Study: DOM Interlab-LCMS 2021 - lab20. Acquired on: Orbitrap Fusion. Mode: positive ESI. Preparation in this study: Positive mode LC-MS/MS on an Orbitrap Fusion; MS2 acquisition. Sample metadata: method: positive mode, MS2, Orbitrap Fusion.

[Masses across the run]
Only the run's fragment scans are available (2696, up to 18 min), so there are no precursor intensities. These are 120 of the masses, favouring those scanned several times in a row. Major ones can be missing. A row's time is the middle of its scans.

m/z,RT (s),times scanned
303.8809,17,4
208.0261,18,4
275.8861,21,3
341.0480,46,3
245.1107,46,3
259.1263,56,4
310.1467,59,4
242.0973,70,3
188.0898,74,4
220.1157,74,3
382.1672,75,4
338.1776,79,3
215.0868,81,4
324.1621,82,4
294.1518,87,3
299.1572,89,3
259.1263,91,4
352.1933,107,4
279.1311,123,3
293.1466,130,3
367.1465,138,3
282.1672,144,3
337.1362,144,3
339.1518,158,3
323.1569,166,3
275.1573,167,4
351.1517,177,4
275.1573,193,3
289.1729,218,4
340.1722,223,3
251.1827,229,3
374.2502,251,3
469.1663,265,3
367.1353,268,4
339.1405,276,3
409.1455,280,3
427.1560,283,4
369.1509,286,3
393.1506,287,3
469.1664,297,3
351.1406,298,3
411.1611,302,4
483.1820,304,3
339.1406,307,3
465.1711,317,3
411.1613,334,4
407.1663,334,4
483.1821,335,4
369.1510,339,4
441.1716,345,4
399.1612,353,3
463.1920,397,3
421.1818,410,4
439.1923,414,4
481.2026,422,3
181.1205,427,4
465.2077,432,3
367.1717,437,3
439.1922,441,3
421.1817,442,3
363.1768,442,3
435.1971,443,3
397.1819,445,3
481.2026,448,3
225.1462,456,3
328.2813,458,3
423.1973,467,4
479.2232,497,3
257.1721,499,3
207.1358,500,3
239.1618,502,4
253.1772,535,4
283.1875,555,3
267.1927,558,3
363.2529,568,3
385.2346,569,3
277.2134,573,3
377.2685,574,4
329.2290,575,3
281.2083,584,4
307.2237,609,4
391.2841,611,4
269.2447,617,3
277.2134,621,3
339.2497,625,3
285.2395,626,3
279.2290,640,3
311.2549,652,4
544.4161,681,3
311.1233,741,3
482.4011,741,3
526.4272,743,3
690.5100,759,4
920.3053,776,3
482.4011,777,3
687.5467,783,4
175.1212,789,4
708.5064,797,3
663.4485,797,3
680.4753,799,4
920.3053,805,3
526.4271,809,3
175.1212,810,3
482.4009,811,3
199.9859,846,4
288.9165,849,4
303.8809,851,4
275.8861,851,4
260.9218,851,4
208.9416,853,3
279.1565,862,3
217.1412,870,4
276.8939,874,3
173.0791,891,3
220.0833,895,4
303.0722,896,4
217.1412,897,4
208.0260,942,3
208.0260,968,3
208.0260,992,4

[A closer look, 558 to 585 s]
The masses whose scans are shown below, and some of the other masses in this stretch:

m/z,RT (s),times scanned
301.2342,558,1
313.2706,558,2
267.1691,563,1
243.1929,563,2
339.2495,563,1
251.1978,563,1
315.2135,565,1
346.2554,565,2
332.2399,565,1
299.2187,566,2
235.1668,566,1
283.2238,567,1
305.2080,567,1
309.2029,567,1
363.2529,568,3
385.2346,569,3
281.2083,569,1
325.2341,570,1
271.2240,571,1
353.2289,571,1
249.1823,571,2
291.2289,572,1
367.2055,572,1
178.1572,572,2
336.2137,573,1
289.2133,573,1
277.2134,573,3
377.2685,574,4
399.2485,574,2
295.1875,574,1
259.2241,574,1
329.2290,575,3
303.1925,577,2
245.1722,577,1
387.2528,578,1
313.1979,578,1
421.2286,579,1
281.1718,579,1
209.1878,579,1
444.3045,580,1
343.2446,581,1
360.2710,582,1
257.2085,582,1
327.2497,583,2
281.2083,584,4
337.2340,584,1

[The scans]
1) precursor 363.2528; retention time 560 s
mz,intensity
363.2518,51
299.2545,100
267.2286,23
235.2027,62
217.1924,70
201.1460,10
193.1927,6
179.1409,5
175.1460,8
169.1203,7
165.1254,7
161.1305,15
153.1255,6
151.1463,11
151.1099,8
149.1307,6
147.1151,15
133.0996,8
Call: Ion formula probably C19H39O4S+. This ion alone may not settle the call.
Assigned peaks: 133.0996 C10H13+; 147.1151 C11H15+; 149.1307 C11H17+; 151.1099 C10H15O+; 151.1463 C11H19+; 153.1255 C10H17O+; 161.1305 C12H17+; 165.1254 C11H17O+; 169.1203 C10H17O2+; 175.1460 C13H19+; 179.1409 C12H19O+; 193.1927 C14H25+; 201.1460 C11H21O3+ (C8H18OS lost); 217.1924 C16H25+; 235.2027 C16H27O+; 267.2286 C17H31O2+; 299.2545 C18H35O3+ (CH4OS lost); 363.2518 C19H39O4S+ precursor

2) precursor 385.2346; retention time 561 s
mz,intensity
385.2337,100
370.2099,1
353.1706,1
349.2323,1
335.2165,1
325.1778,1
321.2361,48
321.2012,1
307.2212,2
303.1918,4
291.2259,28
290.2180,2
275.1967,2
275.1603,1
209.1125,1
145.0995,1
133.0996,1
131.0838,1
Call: Ion formula probably C19H38NaO4S+.
Assigned peaks: 291.2259 C17H32NaO2+ (C2H6O2S lost); 321.2361 C18H34NaO3+ (CH4OS lost); 385.2337 C19H38NaO4S+ precursor

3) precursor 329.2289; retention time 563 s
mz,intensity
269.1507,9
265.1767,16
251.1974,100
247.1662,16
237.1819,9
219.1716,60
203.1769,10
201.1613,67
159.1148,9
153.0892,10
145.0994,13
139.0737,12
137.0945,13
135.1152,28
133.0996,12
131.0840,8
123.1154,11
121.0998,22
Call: Likely formula C18H32O5 ([M+H]+, ion C18H33O5+).
Assigned peaks: 121.0998 C9H13+; 123.1154 C9H15+; 131.0840 C10H11+; 133.0996 C10H13+; 135.1152 C10H15+ (C8H18O5 lost); 137.0945 C9H13O+ (C9H20O4 lost); 139.0737 C8H11O2+ (C10H22O3 lost); 145.0994 C11H13+; 153.0892 C9H13O2+ (C9H20O3 lost); 159.1148 C12H15+; 201.1613 C15H21+; 203.1769 C15H23+; 219.1716 C15H23O+; 237.1819 C15H25O2+ (C3H8O3 lost); 247.1662 C16H23O2+; 251.1974 C16H27O2+ (C2H6O3 lost); 265.1767 C16H25O3+

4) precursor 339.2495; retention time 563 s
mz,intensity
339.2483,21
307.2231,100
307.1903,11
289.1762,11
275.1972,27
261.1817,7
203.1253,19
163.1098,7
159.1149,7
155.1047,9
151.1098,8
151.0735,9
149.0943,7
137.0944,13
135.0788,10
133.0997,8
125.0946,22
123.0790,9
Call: Likely formula C20H34O4 ([M+H]+, ion C20H35O4+).
Assigned peaks: 123.0790 C8H11O+; 125.0946 C8H13O+; 133.0997 C10H13+; 135.0788 C9H11O+; 137.0944 C9H13O+; 149.0943 C10H13O+ (C10H22O3 lost); 151.0735 C9H11O2+ (C11H24O2 lost); 151.1098 C10H15O+ (C10H20O3 lost); 155.1047 C9H15O2+ (C11H20O2 lost); 159.1149 C12H15+; 163.1098 C11H15O+ (C9H20O3 lost); 203.1253 C10H19O4+ (C10H16 lost); 261.1817 C17H25O2+; 275.1972 C18H27O2+; 307.2231 C19H31O3+ (CH4O lost); 339.2483 C20H35O4+ precursor

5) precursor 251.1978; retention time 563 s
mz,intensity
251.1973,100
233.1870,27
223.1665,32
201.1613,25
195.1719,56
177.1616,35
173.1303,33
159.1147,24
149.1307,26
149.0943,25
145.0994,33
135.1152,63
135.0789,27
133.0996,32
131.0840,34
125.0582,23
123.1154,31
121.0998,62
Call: The ion is C16H27O2+.
Assigned peaks: 121.0998 C9H13+ (C7H14O2 lost); 123.1154 C9H15+ (C7H12O2 lost); 125.0582 C7H9O2+ (C9H18 lost); 131.0840 C10H11+; 133.0996 C10H13+ (C6H14O2 lost); 135.0789 C9H11O+ (C7H16O lost); 135.1152 C10H15+ (C6H12O2 lost); 149.0943 C10H13O+ (C6H14O lost); 149.1307 C11H17+ (C5H10O2 lost); 173.1303 C13H17+; 177.1616 C13H21+ (C3H6O2 lost); 195.1719 C13H23O+ (C3H4O lost); 201.1613 C15H21+; 223.1665 C14H23O2+ (C2H4 lost); 233.1870 C16H25O+ (H2O lost); 251.1973 C16H27O2+ precursor

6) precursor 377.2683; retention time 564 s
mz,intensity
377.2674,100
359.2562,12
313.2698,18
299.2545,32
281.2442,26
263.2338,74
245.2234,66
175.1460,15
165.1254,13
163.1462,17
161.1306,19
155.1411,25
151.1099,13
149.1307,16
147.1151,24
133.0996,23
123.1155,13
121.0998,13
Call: Formula C20H40O4S ([M+H]+), rings plus double bonds: 1. No structure assigned.
Assigned peaks: 121.0998 C9H13+; 123.1155 C9H15+; 133.0996 C10H13+; 147.1151 C11H15+; 149.1307 C11H17+; 151.1099 C10H15O+; 155.1411 C10H19O+; 161.1306 C12H17+; 163.1462 C12H19+; 165.1254 C11H17O+; 175.1460 C13H19+; 245.2234 C18H29+; 263.2338 C18H31O+; 281.2442 C18H33O2+; 299.2545 C18H35O3+ (C2H6OS lost); 313.2698 C19H37O3+ (CH4OS lost); 359.2562 C20H39O3S+ (H2O lost); 377.2674 C20H41O4S+ precursor

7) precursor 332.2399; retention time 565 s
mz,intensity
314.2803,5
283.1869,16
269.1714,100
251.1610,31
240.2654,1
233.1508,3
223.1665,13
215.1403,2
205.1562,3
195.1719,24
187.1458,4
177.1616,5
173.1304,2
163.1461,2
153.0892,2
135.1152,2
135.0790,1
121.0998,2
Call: Likely formula C17H30O5 ([M+NH4]+, ion C17H34NO5+).
Assigned peaks: 177.1616 C13H21+; 195.1719 C13H23O+ (C4H11NO4 lost); 223.1665 C14H23O2+; 251.1610 C15H23O3+; 269.1714 C15H25O4+; 283.1869 C16H27O4+

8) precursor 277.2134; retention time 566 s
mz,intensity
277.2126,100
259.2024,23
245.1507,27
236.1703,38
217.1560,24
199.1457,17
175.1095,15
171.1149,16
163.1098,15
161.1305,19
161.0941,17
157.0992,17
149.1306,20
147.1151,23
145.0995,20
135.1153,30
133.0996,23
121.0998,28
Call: The ion is C18H29O2+.
Assigned peaks: 121.0998 C9H13+ (C9H16O2 lost); 133.0996 C10H13+ (C8H16O2 lost); 135.1153 C10H15+ (C8H14O2 lost); 145.0995 C11H13+ (C7H16O2 lost); 147.1151 C11H15+ (C7H14O2 lost); 149.1306 C11H17+ (C7H12O2 lost); 161.0941 C11H13O+ (C7H16O lost); 161.1305 C12H17+ (C6H12O2 lost); 163.1098 C11H15O+ (C7H14O lost); 175.1095 C12H15O+ (C6H14O lost); 199.1457 C15H19+; 217.1560 C15H21O+ (C3H8O lost); 259.2024 C18H27O+ (H2O lost); 277.2126 C18H29O2+ precursor

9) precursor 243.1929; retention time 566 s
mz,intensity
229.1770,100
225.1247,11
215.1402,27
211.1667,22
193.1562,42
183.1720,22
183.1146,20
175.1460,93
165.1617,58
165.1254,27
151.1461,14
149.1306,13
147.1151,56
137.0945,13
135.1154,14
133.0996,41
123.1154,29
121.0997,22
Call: Likely formula C14H26O3 ([M+H]+, ion C14H27O3+).
Assigned peaks: 121.0997 C9H13+; 123.1154 C9H15+ (C5H12O3 lost); 133.0996 C10H13+; 147.1151 C11H15+; 149.1306 C11H17+; 151.1461 C11H19+ (C3H8O3 lost); 165.1254 C11H17O+; 165.1617 C12H21+ (C2H6O3 lost); 175.1460 C13H19+; 183.1720 C12H23O+ (C2H4O2 lost); 193.1562 C13H21O+; 211.1667 C13H23O2+ (CH4O lost); 229.1770 C13H25O3+ (CH2 lost)

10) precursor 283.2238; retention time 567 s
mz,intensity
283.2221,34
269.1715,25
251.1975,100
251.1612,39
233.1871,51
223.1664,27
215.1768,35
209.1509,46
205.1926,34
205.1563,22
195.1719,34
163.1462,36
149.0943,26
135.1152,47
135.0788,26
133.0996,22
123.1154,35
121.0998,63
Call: The ion is C17H31O3+.
Assigned peaks: 121.0998 C9H13+ (C8H18O3 lost); 123.1154 C9H15+ (C8H16O3 lost); 133.0996 C10H13+; 135.0788 C9H11O+; 135.1152 C10H15+ (C7H16O3 lost); 149.0943 C10H13O+; 163.1462 C12H19+ (C5H12O3 lost); 195.1719 C13H23O+ (C4H8O2 lost); 205.1563 C14H21O+; 205.1926 C15H25+ (C2H6O3 lost); 209.1509 C13H21O2+ (C4H10O lost); 215.1768 C16H23+; 223.1664 C14H23O2+ (C3H8O lost); 233.1871 C16H25O+; 251.1975 C16H27O2+ (CH4O lost); 283.2221 C17H31O3+ precursor

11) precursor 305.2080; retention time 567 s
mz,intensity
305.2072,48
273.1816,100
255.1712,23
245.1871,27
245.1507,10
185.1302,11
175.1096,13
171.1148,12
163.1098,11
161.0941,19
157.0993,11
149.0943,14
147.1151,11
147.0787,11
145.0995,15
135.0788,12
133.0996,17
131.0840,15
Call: The ion is C19H29O3+.
Assigned peaks: 131.0840 C10H11+ (C9H18O3 lost); 133.0996 C10H13+ (C9H16O3 lost); 135.0788 C9H11O+ (C10H18O2 lost); 145.0995 C11H13+ (C8H16O3 lost); 147.0787 C10H11O+ (C9H18O2 lost); 147.1151 C11H15+ (C8H14O3 lost); 149.0943 C10H13O+ (C9H16O2 lost); 157.0993 C12H13+ (C7H16O3 lost); 161.0941 C11H13O+ (C8H16O2 lost); 163.1098 C11H15O+ (C8H14O2 lost); 171.1148 C13H15+ (C6H14O3 lost); 175.1096 C12H15O+ (C7H14O2 lost); 185.1302 C14H17+ (C5H12O3 lost); 245.1507 C16H21O2+ (C3H8O lost); 245.1871 C17H25O+ (C2H4O2 lost); 255.1712 C18H23O+; 273.1816 C18H25O2+ (CH4O lost); 305.2072 C19H29O3+ precursor

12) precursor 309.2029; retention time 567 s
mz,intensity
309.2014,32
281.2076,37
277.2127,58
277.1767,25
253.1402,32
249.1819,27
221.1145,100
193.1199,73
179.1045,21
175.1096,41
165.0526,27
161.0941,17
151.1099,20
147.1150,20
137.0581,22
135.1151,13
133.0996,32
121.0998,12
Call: The ion is C18H29O4+.
Assigned peaks: 121.0998 C9H13+ (C9H16O4 lost); 133.0996 C10H13+ (C8H16O4 lost); 135.1151 C10H15+ (C8H14O4 lost); 137.0581 C8H9O2+ (C10H20O2 lost); 147.1150 C11H15+ (C7H14O4 lost); 151.1099 C10H15O+ (C8H14O3 lost); 161.0941 C11H13O+ (C7H16O3 lost); 165.0526 C9H9O3+ (C9H20O lost); 175.1096 C12H15O+ (C6H14O3 lost); 179.1045 C11H15O2+ (C7H14O2 lost); 193.1199 C12H17O2+ (C6H12O2 lost); 221.1145 C13H17O3+ (C5H12O lost); 249.1819 C16H25O2+ (C2H4O2 lost); 253.1402 C14H21O4+ (C4H8 lost); 277.1767 C17H25O3+ (CH4O lost); 281.2076 C17H29O3+ (CO lost); 309.2014 C18H29O4+ precursor

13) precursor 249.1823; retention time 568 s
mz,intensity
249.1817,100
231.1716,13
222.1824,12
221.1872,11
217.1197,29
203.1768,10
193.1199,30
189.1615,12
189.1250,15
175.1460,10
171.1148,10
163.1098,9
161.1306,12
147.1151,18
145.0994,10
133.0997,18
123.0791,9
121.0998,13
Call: The ion is C16H25O2+.
Assigned peaks: 121.0998 C9H13+ (C7H12O2 lost); 123.0791 C8H11O+ (C8H14O lost); 133.0997 C10H13+ (C6H12O2 lost); 145.0994 C11H13+ (C5H12O2 lost); 147.1151 C11H15+ (C5H10O2 lost); 161.1306 C12H17+ (C4H8O2 lost); 163.1098 C11H15O+ (C5H10O lost); 171.1148 C13H15+; 175.1460 C13H19+ (C3H6O2 lost); 189.1250 C13H17O+ (C3H8O lost); 189.1615 C14H21+ (C2H4O2 lost); 193.1199 C12H17O2+ (C4H8 lost); 203.1768 C15H23+ (CH2O2 lost); 221.1872 C15H25O+ (CO lost); 231.1716 C16H23O+ (H2O lost); 249.1817 C16H25O2+ precursor

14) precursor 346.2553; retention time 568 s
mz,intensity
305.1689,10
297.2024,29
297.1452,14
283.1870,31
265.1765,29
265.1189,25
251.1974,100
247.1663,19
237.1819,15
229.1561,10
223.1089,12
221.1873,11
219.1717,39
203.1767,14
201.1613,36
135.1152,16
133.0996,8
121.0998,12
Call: Likely formula C18H32O5 ([M+NH4]+, ion C18H36NO5+).
Assigned peaks: 121.0998 C9H13+; 133.0996 C10H13+; 135.1152 C10H15+; 201.1613 C15H21+; 203.1767 C15H23+; 219.1717 C15H23O+; 221.1873 C15H25O+; 229.1561 C16H21O+; 237.1819 C15H25O2+; 247.1663 C16H23O2+; 251.1974 C16H27O2+; 265.1765 C16H25O3+; 283.1870 C16H27O4+; 297.2024 C17H29O4+

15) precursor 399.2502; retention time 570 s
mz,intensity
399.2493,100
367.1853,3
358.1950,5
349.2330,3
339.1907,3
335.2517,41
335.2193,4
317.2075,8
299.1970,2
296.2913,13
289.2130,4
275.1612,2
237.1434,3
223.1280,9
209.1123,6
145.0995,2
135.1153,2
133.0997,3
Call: Small ions: 145.0995 C11H13+, 135.1153 C10H15+, 133.0997 C10H13+.

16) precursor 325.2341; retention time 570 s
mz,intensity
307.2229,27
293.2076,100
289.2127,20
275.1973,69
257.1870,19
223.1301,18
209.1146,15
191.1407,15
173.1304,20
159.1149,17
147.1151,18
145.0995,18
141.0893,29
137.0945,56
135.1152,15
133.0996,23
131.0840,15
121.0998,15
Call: The ion is C19H33O4+.
Assigned peaks: 121.0998 C9H13+; 131.0840 C10H11+; 133.0996 C10H13+ (C9H20O4 lost); 135.1152 C10H15+ (C9H18O4 lost); 137.0945 C9H13O+ (C10H20O3 lost); 141.0893 C8H13O2+ (C11H20O2 lost); 145.0995 C11H13+; 147.1151 C11H15+ (C8H18O4 lost); 159.1149 C12H15+; 173.1304 C13H17+; 191.1407 C13H19O+ (C6H14O3 lost); 209.1146 C12H17O3+ (C7H16O lost); 223.1301 C13H19O3+ (C6H14O lost); 257.1870 C18H25O+; 275.1973 C18H27O2+; 289.2127 C19H29O2+ (2 H2O lost); 293.2076 C18H29O3+ (CH4O lost); 307.2229 C19H31O3+ (H2O lost)

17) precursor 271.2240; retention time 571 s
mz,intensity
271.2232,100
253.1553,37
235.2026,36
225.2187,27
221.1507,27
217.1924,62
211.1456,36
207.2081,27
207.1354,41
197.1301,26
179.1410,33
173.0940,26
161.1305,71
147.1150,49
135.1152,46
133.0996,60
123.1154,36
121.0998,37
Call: The ion is C16H31O3+.
Assigned peaks: 121.0998 C9H13+; 123.1154 C9H15+ (C7H16O3 lost); 133.0996 C10H13+; 135.1152 C10H15+; 147.1150 C11H15+; 207.2081 C15H27+ (CH2O2 + H2O lost); 217.1924 C16H25+ (3 H2O lost); 225.2187 C15H29O+ (CH2O2 lost); 235.2026 C16H27O+ (2 H2O lost); 271.2232 C16H31O3+ precursor
Possible structures for C16H30O3 [M+H]+ (probability): CC1(O)CCC2C(C)(C)C(O)CCC2(C)C1CCO, p=0.04; 8-Oxohexadecanoic acid, CCCCCCCCC(=O)CCCCCCC(=O)O, p=0.04; none of these, p=0.92

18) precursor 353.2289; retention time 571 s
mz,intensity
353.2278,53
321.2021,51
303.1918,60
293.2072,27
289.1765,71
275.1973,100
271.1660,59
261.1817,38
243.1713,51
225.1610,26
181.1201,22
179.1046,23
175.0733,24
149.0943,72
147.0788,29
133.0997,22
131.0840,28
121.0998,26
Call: The ion is C20H33O5+.
Assigned peaks: 121.0998 C9H13+; 131.0840 C10H11+; 133.0997 C10H13+; 147.0788 C10H11O+; 149.0943 C10H13O+; 175.0733 C11H11O2+; 179.1046 C11H15O2+ (C9H18O3 lost); 181.1201 C11H17O2+ (C9H16O3 lost); 225.1610 C17H21+; 243.1713 C17H23O+; 261.1817 C17H25O2+ (C3H8O3 lost); 271.1660 C18H23O2+; 275.1973 C18H27O2+ (C2H6O3 lost); 289.1765 C18H25O3+; 293.2072 C18H29O3+ (C2H4O2 lost); 303.1918 C19H27O3+; 321.2021 C19H29O4+ (CH4O lost); 353.2278 C20H33O5+ precursor

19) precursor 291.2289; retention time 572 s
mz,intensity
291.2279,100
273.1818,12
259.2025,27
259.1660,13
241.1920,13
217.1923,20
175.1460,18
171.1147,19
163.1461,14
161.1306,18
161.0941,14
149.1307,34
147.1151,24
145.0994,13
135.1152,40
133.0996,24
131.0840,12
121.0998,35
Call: The ion is C19H31O2+.
Assigned peaks: 121.0998 C9H13+ (C10H18O2 lost); 131.0840 C10H11+ (C9H20O2 lost); 133.0996 C10H13+ (C9H18O2 lost); 135.1152 C10H15+ (C9H16O2 lost); 145.0994 C11H13+ (C8H18O2 lost); 147.1151 C11H15+ (C8H16O2 lost); 149.1307 C11H17+ (C8H14O2 lost); 161.0941 C11H13O+ (C8H18O lost); 161.1306 C12H17+ (C7H14O2 lost); 163.1461 C12H19+ (C7H12O2 lost); 175.1460 C13H19+ (C6H12O2 lost); 217.1923 C16H25+ (C3H6O2 lost); 241.1920 C18H25+; 259.2025 C18H27O+ (CH4O lost); 291.2279 C19H31O2+ precursor

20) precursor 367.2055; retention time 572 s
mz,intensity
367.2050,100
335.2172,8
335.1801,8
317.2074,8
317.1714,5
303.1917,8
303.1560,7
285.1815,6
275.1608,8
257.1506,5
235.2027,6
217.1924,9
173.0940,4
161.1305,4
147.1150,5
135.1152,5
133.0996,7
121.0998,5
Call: The ion is C18H32NaO6+. This ion alone may not settle the call.
Assigned peaks: 121.0998 C9H13+; 133.0996 C10H13+; 135.1152 C10H15+; 147.1150 C11H15+; 161.1305 C12H17+; 173.0940 C12H13O+; 217.1924 C16H25+; 235.2027 C16H27O+ (C2H5NaO5 lost); 257.1506 C17H21O2+; 275.1608 C17H23O3+; 367.2050 C18H32NaO6+ precursor

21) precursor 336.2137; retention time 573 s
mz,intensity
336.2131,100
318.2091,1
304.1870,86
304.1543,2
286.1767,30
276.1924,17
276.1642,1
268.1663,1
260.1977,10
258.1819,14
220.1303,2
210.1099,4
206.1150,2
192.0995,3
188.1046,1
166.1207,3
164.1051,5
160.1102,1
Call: The ion is C19H30NO4+.
Assigned peaks: 164.1051 C10H14NO+ (C9H16O3 lost); 210.1099 C11H16NO3+ (C8H14O lost); 258.1819 C17H24NO+ (C2H6O3 lost); 260.1977 C17H26NO+ (C2H4O3 lost); 276.1924 C17H26NO2+ (C2H4O2 lost); 286.1767 C18H24NO2+; 304.1870 C18H26NO3+ (CH4O lost); 336.2131 C19H30NO4+ precursor

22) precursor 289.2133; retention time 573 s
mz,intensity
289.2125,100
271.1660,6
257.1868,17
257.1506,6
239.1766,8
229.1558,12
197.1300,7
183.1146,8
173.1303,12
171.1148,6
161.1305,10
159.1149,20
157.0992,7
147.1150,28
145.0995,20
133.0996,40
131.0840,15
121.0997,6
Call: The ion is C19H29O2+.
Assigned peaks: 121.0997 C9H13+ (C10H16O2 lost); 131.0840 C10H11+ (C9H18O2 lost); 133.0996 C10H13+ (C9H16O2 lost); 145.0995 C11H13+ (C8H16O2 lost); 147.1150 C11H15+ (C8H14O2 lost); 157.0992 C12H13+ (C7H16O2 lost); 159.1149 C12H15+ (C7H14O2 lost); 161.1305 C12H17+ (C7H12O2 lost); 171.1148 C13H15+ (C6H14O2 lost); 173.1303 C13H17+ (C6H12O2 lost); 229.1558 C16H21O+ (C3H8O lost); 239.1766 C18H23+; 257.1868 C18H25O+ (CH4O lost); 289.2125 C19H29O2+ precursor

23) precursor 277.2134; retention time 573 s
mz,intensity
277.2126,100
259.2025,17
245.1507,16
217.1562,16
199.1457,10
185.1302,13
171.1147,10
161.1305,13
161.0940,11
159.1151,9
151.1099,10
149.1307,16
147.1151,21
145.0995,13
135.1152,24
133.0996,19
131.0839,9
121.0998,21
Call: The ion is C18H29O2+.
Assigned peaks: 121.0998 C9H13+ (C9H16O2 lost); 131.0839 C10H11+ (C8H18O2 lost); 133.0996 C10H13+ (C8H16O2 lost); 135.1152 C10H15+ (C8H14O2 lost); 145.0995 C11H13+ (C7H16O2 lost); 147.1151 C11H15+ (C7H14O2 lost); 149.1307 C11H17+ (C7H12O2 lost); 151.1099 C10H15O+ (C8H14O lost); 159.1151 C12H15+ (C6H14O2 lost); 161.0940 C11H13O+ (C7H16O lost); 161.1305 C12H17+ (C6H12O2 lost); 199.1457 C15H19+; 217.1562 C15H21O+ (C3H8O lost); 259.2025 C18H27O+ (H2O lost); 277.2126 C18H29O2+ precursor

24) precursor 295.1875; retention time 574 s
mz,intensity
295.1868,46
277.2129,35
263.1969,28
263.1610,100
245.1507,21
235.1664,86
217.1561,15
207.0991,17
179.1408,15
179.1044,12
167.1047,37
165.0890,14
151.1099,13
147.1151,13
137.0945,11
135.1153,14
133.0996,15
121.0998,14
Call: The ion is C17H27O4+.
Assigned peaks: 121.0998 C9H13+ (C8H14O4 lost); 133.0996 C10H13+ (C7H14O4 lost); 135.1153 C10H15+ (C7H12O4 lost); 137.0945 C9H13O+ (C8H14O3 lost); 147.1151 C11H15+ (C6H12O4 lost); 151.1099 C10H15O+ (C7H12O3 lost); 165.0890 C10H13O2+ (C7H14O2 lost); 167.1047 C10H15O2+ (C7H12O2 lost); 179.1044 C11H15O2+ (C6H12O2 lost); 179.1408 C12H19O+ (C5H8O3 lost); 207.0991 C12H15O3+ (C5H12O lost); 217.1561 C15H21O+ (C2H6O3 lost); 235.1664 C15H23O2+ (C2H4O2 lost); 245.1507 C16H21O2+; 263.1610 C16H23O3+ (CH4O lost); 295.1868 C17H27O4+ precursor

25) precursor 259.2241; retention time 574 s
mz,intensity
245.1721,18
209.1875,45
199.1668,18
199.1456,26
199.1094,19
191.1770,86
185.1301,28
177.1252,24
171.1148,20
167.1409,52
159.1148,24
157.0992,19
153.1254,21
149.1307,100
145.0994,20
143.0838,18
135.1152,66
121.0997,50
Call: Likely formula C15H30O3 ([M+H]+, ion C15H31O3+). Much of the strong signal is not assigned to this ion.

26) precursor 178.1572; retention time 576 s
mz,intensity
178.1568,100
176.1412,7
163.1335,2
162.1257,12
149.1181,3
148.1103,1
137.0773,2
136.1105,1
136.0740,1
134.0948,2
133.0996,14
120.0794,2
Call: Likely formula C12H19N ([M+H]+, ion C12H20N+).
Assigned peaks: 120.0794 C8H10N+ (C4H10 lost); 133.0996 C10H13+ (C2H7N lost); 134.0948 C9H12N+ (C3H8 lost); 136.1105 C9H14N+ (C3H6 lost); 148.1103 C10H14N+ (C2H6 lost); 149.1181 C10H15N+•; 162.1257 C11H16N+ (CH4 lost); 163.1335 C11H17N+•; 178.1568 C12H20N+ precursor
Possible structures for C12H19N [M+H]+ (probability): 2,6-Diisopropylaniline, CC(C)c1cccc(C(C)C)c1N, p=0.31; none of these, p=0.69

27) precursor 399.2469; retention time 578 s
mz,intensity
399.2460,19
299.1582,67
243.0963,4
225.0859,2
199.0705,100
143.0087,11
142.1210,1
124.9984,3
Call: Level 2: Tri(butoxyethyl)phosphate | C18H39O7P | [M+H]+ | CCCCOCCOP(=O)(OCCOCCCC)OCCOCCCC The spectrum does not separate it from CCCCOC(C)OP(=O)(OC(C)OCCCC)OC(C)OCCCC.
Assigned peaks: 124.9984 C2H6O4P+; 143.0087 C2H8O5P+; 199.0705 C6H16O5P+; 225.0859 C8H18O5P+ (C10H22O2 lost); 243.0963 C8H20O6P+ (C10H20O lost); 299.1582 C12H28O6P+ (C6H12O lost); 399.2460 C18H40O7P+ precursor

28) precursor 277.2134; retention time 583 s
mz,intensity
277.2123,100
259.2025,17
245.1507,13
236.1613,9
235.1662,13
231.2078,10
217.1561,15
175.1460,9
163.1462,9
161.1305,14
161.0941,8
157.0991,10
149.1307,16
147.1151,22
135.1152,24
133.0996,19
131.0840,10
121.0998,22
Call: The ion is C18H29O2+.
Assigned peaks: 121.0998 C9H13+ (C9H16O2 lost); 131.0840 C10H11+ (C8H18O2 lost); 133.0996 C10H13+ (C8H16O2 lost); 135.1152 C10H15+ (C8H14O2 lost); 147.1151 C11H15+ (C7H14O2 lost); 149.1307 C11H17+ (C7H12O2 lost); 161.0941 C11H13O+ (C7H16O lost); 161.1305 C12H17+ (C6H12O2 lost); 163.1462 C12H19+ (C6H10O2 lost); 175.1460 C13H19+ (C5H10O2 lost); 217.1561 C15H21O+ (C3H8O lost); 231.2078 C17H27+ (CH2O2 lost); 235.1662 C15H23O2+ (C3H6 lost); 259.2025 C18H27O+ (H2O lost); 277.2123 C18H29O2+ precursor

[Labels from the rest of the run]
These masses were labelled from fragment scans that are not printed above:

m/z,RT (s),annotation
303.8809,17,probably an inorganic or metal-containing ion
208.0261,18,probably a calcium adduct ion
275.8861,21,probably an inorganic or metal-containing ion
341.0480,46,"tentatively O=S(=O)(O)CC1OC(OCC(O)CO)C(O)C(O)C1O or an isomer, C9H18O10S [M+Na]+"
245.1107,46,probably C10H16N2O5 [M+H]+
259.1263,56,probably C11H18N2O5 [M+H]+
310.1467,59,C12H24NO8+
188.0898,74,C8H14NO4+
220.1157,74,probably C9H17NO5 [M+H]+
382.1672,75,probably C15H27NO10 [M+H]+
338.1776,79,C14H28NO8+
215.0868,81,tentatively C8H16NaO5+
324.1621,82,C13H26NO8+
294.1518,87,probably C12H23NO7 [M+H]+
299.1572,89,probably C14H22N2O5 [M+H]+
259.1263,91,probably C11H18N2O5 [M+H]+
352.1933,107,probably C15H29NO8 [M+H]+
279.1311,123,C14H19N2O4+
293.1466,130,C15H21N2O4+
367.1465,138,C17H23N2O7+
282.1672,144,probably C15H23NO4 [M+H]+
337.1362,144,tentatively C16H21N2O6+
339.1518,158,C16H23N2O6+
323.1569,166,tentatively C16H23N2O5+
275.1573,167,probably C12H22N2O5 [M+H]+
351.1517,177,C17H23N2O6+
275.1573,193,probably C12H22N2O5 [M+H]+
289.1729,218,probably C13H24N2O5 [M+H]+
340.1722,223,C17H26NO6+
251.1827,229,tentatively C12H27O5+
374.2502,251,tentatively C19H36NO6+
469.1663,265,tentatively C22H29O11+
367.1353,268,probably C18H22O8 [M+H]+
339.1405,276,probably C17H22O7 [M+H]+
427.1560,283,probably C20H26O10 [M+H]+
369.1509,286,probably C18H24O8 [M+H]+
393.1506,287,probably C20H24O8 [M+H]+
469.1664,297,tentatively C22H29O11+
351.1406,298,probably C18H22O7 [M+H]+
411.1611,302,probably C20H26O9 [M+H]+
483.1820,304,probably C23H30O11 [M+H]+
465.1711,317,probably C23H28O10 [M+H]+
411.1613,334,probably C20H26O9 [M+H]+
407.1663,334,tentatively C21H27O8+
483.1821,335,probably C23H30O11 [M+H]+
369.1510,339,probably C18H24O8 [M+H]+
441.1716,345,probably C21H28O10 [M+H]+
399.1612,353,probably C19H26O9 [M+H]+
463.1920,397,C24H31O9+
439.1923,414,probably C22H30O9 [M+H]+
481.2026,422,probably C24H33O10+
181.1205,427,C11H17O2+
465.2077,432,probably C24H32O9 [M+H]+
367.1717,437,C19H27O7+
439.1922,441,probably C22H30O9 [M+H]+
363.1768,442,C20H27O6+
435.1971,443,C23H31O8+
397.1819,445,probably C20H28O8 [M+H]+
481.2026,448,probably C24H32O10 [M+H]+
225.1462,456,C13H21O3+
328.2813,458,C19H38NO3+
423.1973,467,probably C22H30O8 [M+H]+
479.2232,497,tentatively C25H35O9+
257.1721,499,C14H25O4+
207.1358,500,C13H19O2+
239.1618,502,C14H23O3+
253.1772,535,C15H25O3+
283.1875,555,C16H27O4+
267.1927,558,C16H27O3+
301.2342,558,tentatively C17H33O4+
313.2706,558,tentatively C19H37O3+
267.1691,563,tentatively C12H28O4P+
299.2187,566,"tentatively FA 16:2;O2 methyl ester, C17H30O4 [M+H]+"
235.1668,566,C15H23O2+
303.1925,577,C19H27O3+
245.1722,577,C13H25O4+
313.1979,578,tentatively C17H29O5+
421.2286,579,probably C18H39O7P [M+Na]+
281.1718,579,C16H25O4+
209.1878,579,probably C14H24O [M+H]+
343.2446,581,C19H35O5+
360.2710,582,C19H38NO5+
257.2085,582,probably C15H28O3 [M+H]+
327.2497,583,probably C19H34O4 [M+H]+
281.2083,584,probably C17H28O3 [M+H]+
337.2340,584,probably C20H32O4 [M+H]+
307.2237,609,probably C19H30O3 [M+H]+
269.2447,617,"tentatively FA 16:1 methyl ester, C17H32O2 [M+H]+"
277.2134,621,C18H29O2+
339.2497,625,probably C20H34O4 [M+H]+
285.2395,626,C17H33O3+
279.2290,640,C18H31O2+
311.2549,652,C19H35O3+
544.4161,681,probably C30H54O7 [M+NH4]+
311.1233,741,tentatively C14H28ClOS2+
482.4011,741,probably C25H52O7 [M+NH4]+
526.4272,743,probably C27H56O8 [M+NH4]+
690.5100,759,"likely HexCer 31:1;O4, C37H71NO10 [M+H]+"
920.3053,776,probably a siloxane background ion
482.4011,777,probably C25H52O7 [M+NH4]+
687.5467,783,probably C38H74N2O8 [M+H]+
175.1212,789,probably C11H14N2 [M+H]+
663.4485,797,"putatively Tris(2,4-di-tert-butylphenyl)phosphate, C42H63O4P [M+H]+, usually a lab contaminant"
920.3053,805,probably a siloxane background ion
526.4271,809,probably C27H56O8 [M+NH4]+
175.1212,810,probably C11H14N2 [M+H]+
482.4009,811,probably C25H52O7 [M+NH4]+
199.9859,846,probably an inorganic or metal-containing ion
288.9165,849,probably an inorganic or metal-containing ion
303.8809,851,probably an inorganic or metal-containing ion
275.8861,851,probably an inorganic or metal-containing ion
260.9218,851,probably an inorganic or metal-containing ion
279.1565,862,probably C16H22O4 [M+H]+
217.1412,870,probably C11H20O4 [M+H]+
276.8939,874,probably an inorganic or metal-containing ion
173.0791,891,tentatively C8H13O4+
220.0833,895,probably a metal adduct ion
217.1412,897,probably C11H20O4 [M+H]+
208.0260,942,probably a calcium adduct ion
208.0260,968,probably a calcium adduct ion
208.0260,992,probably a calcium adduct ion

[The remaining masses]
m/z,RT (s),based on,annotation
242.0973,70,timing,probably [M+Na]+ of the molecule that gives 220.1157 (C9H17NO5)
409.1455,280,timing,probably [M+H-H2O]+ of the molecule that gives 427.1560 (C20H26O10)
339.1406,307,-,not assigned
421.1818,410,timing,probably [M+H-H2O]+ of the molecule that gives 439.1923 (C22H30O9)
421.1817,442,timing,probably [M+H-H2O]+ of the molecule that gives 439.1922 (C22H30O9)
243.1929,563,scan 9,probably C14H26O3 [M+H]+
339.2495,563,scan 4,probably C20H34O4 [M+H]+
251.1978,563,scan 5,C16H27O2+
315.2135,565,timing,probably [M+H]+ of the molecule that gives 332.2399 (C17H30O5)
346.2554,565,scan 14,probably C18H32O5 [M+NH4]+
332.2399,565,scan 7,probably C17H30O5 [M+NH4]+
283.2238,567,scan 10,C17H31O3+
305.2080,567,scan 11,C19H29O3+
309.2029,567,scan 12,C18H29O4+
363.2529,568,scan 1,tentatively C19H39O4S+
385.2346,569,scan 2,tentatively C19H38NaO4S+
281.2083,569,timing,probably [M+H-H2O]+ of the molecule that gives 299.2187 (tentatively FA 16:2;O2 methyl ester)
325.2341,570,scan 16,C19H33O4+
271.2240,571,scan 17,C16H31O3+
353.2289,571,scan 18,C20H33O5+
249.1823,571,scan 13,C16H25O2+
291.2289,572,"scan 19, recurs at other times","C19H31O2+ (perhaps background, or a peak's tail)"
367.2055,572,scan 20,probably C18H32NaO6+
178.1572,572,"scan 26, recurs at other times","probably C12H19N [M+H]+ (perhaps background, or a peak's tail)"
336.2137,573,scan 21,C19H30NO4+
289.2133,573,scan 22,C19H29O2+
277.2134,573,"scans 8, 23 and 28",C18H29O2+
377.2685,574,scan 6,probably C20H40O4S [M+H]+
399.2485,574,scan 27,"putatively Tri(butoxyethyl)phosphate or an isomer, C18H39O7P [M+H]+, usually a lab contaminant"
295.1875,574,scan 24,C17H27O4+
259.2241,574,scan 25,probably C15H30O3 [M+H]+ (the spectrum may be mixed)
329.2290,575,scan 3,probably C18H32O5 [M+H]+
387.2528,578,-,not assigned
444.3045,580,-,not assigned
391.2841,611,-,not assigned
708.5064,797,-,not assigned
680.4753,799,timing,"probably [M+NH4]+ of the molecule that gives 663.4485 (putatively Tris(2,4-di-tert-butylphenyl)phosphate), usually a lab contaminant"
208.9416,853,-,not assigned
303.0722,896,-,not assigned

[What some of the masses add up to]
- At 74 s, 2 masses probably come from one molecule, C9H17NO5: 220.1157 [M+H]+ and 242.0973 [M+Na]+.
- At 283 s, 2 masses probably come from one molecule, C20H26O10: 427.1560 [M+H]+ and 409.1455 [M+H-H2O]+.
- At 414 s, 2 masses probably come from one molecule, C22H30O9: 439.1923 [M+H]+ and 421.1818 [M+H-H2O]+.
- At 441 s, 2 masses probably come from one molecule, C22H30O9: 439.1922 [M+H]+ and 421.1817 [M+H-H2O]+.
- At 565 s, 2 masses probably come from one molecule, C17H30O5: 332.2399 [M+NH4]+ and 315.2135 [M+H]+.
- At 566 s, 2 masses probably come from one molecule, tentatively FA 16:2;O2 methyl ester (C17H30O4): 299.2187 [M+H]+ and 281.2083 [M+H-H2O]+.
- At 797 s, 2 masses probably come from one molecule, putatively Tris(2,4-di-tert-butylphenyl)phosphate (C42H63O4P), usually a lab contaminant: 663.4485 [M+H]+ and 680.4753 [M+NH4]+.